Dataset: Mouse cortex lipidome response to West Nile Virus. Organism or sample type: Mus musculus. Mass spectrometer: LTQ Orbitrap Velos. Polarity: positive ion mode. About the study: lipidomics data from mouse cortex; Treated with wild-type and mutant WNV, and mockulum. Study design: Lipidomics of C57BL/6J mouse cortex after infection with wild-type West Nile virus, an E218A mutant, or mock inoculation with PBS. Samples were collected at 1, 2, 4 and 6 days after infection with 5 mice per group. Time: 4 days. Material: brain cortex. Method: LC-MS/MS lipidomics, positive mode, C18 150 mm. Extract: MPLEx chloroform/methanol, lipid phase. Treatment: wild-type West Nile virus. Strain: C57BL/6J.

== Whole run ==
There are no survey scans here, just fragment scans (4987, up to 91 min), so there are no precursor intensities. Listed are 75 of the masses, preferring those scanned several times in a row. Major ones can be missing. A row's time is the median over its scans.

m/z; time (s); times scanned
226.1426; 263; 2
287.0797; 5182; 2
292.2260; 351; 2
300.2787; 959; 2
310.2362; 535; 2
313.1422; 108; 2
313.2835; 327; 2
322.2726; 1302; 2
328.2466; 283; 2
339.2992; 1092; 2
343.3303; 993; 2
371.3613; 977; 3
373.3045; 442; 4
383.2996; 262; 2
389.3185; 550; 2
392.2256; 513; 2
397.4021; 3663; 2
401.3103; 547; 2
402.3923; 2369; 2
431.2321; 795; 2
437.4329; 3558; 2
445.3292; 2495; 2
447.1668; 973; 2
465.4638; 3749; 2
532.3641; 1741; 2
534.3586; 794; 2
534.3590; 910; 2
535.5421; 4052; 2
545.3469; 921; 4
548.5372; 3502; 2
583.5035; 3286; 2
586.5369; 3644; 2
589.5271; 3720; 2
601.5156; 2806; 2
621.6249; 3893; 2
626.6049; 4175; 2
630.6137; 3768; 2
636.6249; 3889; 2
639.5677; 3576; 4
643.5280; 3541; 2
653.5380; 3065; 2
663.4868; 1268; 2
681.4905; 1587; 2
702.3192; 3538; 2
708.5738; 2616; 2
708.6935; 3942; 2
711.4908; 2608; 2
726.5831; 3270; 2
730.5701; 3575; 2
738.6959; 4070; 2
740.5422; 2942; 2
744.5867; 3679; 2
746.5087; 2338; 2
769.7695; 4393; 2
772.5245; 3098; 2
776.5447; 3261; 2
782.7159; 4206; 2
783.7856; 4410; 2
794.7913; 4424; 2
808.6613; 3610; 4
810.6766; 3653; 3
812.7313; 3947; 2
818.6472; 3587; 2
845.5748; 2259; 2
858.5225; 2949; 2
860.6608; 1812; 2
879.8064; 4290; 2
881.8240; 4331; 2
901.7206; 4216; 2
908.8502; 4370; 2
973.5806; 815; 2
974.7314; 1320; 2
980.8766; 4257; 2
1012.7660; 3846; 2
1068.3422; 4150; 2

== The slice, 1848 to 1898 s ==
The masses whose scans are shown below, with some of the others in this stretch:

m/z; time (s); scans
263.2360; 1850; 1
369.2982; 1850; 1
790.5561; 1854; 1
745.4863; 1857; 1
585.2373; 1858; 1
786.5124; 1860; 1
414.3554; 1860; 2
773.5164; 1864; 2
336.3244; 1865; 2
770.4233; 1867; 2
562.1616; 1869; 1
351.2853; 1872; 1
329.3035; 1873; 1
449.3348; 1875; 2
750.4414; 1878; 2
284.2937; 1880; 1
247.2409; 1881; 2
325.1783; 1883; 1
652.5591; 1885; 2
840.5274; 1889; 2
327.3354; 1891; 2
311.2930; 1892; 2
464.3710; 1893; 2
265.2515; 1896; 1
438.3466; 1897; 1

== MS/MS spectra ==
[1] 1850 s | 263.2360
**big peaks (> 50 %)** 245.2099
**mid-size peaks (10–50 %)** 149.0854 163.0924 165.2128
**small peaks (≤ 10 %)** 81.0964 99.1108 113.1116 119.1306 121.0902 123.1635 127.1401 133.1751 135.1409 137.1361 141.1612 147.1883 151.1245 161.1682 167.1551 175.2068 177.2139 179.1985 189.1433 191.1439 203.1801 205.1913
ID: Tentative composition C18H31O+. A better scan would help confirm this. Some main peaks are unassigned, so the spectrum may be mixed.

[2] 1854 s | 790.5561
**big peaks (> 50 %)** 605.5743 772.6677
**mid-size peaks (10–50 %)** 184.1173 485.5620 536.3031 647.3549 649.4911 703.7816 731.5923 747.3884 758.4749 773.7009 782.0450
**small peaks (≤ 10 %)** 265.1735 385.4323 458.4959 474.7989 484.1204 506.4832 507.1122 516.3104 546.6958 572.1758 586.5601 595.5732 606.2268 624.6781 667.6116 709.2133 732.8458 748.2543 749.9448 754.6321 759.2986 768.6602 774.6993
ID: Tentative composition C42H81NO10P+.

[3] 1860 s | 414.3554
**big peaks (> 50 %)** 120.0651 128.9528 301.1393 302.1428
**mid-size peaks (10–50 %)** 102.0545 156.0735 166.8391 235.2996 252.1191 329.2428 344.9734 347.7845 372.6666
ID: Tentative composition C24H48NO4+.

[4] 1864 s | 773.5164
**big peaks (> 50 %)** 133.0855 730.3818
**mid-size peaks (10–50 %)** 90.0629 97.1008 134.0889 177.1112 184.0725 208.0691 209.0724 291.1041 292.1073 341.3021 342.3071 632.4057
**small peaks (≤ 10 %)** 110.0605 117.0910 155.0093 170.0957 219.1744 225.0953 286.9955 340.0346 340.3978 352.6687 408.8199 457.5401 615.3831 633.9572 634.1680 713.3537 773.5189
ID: By mass alone: 170.0957 C12H12N+, 133.0855 C6H13O3+, 117.0910 C6H13O2+, 97.1008 C7H13+. Commonly read as 133.0855 (polyethylene glycol unit), though other structures fit. No confident formula. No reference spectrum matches.

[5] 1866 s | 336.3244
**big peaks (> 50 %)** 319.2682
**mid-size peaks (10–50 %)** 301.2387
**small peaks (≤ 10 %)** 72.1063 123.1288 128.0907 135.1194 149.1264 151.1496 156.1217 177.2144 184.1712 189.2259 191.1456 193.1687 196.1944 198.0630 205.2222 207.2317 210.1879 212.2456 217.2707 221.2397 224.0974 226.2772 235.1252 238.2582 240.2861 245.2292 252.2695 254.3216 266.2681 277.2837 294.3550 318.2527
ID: Ion formula C22H42NO+; adduct and structure open. A better scan would help confirm this. Some main peaks are unassigned, so the spectrum may be mixed.

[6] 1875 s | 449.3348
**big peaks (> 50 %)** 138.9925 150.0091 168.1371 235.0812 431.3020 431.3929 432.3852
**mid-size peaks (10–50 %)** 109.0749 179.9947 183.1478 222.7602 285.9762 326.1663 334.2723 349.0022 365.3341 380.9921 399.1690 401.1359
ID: Tentative composition C26H45N2O4+.

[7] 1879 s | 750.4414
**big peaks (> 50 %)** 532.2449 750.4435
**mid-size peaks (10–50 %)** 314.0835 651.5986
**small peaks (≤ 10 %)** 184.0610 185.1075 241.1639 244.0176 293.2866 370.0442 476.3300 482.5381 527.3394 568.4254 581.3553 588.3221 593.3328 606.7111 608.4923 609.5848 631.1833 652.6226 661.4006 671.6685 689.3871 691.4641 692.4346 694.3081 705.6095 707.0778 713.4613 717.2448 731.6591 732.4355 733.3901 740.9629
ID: Ion C44H61N3NaO6+, likely [M+Na]+ of C44H61N3O6; structure open. A better scan would help confirm this.
Structure candidates for C44H61N3O6 [M+Na]+, most likely first:
CC(C)(C)c1cc(Cn2c(=O)n(Cc3cc(C(C)(C)C)c(O)c(C(C)(C)C)c3)c(=O)n(Cc3cc(C(C)(C)C)c(O)c(C(C)(C)C)c3)c2=O)ccc1O, p=0.17
none of these, p=0.83

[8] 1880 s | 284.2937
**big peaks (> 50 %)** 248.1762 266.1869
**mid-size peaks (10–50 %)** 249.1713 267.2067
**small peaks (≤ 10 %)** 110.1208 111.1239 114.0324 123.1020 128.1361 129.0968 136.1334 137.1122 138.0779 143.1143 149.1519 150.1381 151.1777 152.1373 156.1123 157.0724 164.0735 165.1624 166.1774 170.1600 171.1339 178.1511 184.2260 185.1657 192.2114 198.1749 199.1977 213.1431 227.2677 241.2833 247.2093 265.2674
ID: Tentative composition C18H38NO+. A better scan would help confirm this. Some main peaks are unassigned, so the spectrum may be mixed.

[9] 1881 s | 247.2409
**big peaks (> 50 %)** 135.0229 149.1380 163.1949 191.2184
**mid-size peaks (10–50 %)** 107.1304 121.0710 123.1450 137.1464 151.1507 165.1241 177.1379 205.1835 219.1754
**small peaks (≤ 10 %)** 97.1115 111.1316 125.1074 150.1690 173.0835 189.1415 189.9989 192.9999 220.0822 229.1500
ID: Ion formula C18H31+; adduct and structure open. A better scan would help confirm this. Some main peaks are unassigned, so the spectrum may be mixed.

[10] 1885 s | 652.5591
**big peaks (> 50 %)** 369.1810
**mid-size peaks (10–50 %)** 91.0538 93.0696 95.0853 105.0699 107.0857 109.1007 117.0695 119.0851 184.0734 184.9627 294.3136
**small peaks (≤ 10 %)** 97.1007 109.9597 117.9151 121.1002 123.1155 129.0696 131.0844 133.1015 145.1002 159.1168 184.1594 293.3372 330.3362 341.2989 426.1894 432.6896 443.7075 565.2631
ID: By mass alone: 159.1168 C12H15+, 145.1002 C11H13+, 133.1015 C10H13+, 131.0844 C10H11+, 129.0696 C10H9+, 121.1002 C9H13+, 119.0851 C9H11+, 117.0695 C9H9+, 109.1007 C8H13+, 107.0857 C8H11+, 105.0699 C8H9+, 97.1007 C7H13+, 95.0853 C7H11+, 93.0696 C7H9+, 91.0538 C7H7+. Commonly read as 91.0538 (benzyl or tropylium), though other structures fit. No confident formula. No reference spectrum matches.

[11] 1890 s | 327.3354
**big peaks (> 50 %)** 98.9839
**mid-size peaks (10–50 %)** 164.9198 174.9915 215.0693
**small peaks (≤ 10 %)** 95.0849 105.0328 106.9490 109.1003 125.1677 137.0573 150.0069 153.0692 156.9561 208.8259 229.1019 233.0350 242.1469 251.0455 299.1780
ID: By mass alone: 109.1003 C8H13+, 95.0849 C7H11+. No confident formula. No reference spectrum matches.

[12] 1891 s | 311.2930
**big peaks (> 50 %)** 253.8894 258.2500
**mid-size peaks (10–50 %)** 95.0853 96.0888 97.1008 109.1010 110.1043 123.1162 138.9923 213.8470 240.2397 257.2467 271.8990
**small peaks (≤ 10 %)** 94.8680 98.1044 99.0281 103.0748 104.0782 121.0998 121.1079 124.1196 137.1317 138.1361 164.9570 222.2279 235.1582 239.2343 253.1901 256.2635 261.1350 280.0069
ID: Ion formula C20H39O2+; adduct and structure open. Possibly formed in the source. Some main peaks are unassigned, so the spectrum may be mixed.

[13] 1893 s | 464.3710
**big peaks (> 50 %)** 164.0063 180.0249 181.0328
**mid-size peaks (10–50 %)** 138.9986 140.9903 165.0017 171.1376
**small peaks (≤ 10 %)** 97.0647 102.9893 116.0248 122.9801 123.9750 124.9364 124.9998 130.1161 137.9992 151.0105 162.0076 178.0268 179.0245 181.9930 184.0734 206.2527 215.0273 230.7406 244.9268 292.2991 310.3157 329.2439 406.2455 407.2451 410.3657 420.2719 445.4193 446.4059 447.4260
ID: Tentative composition C28H50NO4+. A better scan would help confirm this. Some main peaks are unassigned, so the spectrum may be mixed.

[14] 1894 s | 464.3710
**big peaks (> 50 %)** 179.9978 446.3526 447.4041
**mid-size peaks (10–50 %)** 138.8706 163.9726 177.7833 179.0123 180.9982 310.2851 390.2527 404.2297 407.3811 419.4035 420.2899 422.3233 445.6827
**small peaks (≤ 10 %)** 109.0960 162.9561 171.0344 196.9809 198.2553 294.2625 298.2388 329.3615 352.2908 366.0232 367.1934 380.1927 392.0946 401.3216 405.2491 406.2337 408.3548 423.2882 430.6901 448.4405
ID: Tentative composition C28H50NO4+. A better scan would help confirm this. Some main peaks are unassigned, so the spectrum may be mixed.

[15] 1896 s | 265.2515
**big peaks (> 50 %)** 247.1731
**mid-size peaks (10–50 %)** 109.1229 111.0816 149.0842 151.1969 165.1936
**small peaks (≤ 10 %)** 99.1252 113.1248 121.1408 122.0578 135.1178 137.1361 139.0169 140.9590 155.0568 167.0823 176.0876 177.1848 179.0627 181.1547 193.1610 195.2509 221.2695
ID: Tentative composition C18H33O+. Another ion of the same compound would help confirm this. Some main peaks are unassigned, so the spectrum may be mixed.

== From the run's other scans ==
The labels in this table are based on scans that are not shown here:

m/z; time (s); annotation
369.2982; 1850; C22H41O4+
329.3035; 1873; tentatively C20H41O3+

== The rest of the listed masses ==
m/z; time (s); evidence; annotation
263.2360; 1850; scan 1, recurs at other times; tentatively C18H31O+ (the spectrum may be mixed) (perhaps background, or a peak's tail)
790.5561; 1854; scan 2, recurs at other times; tentatively C42H81NO10P+ (perhaps background, or a peak's tail)
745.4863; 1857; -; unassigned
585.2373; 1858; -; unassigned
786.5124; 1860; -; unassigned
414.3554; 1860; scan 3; tentatively C24H48NO4+
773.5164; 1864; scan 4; unassigned
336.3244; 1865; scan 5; probably C22H42NO+ (the spectrum may be mixed)
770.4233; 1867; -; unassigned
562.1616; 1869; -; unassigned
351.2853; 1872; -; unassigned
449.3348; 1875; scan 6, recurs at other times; tentatively C26H45N2O4+ (perhaps background, or a peak's tail)
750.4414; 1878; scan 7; probably C44H61N3O6 [M+Na]+
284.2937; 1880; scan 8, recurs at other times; tentatively C18H38NO+ (the spectrum may be mixed) (perhaps background, or a peak's tail)
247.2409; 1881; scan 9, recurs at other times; probably C18H31+ (the spectrum may be mixed) (perhaps background, or a peak's tail)
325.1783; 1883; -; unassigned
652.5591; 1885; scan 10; unassigned
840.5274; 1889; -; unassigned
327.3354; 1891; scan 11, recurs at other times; unassigned (perhaps background, or a peak's tail)
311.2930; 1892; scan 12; probably C20H39O2+ (the spectrum may be mixed)
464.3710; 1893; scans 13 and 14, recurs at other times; tentatively C28H50NO4+ (the spectrum may be mixed) (perhaps background, or a peak's tail)
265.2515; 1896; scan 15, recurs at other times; tentatively C18H33O+ (the spectrum may be mixed) (perhaps background, or a peak's tail)
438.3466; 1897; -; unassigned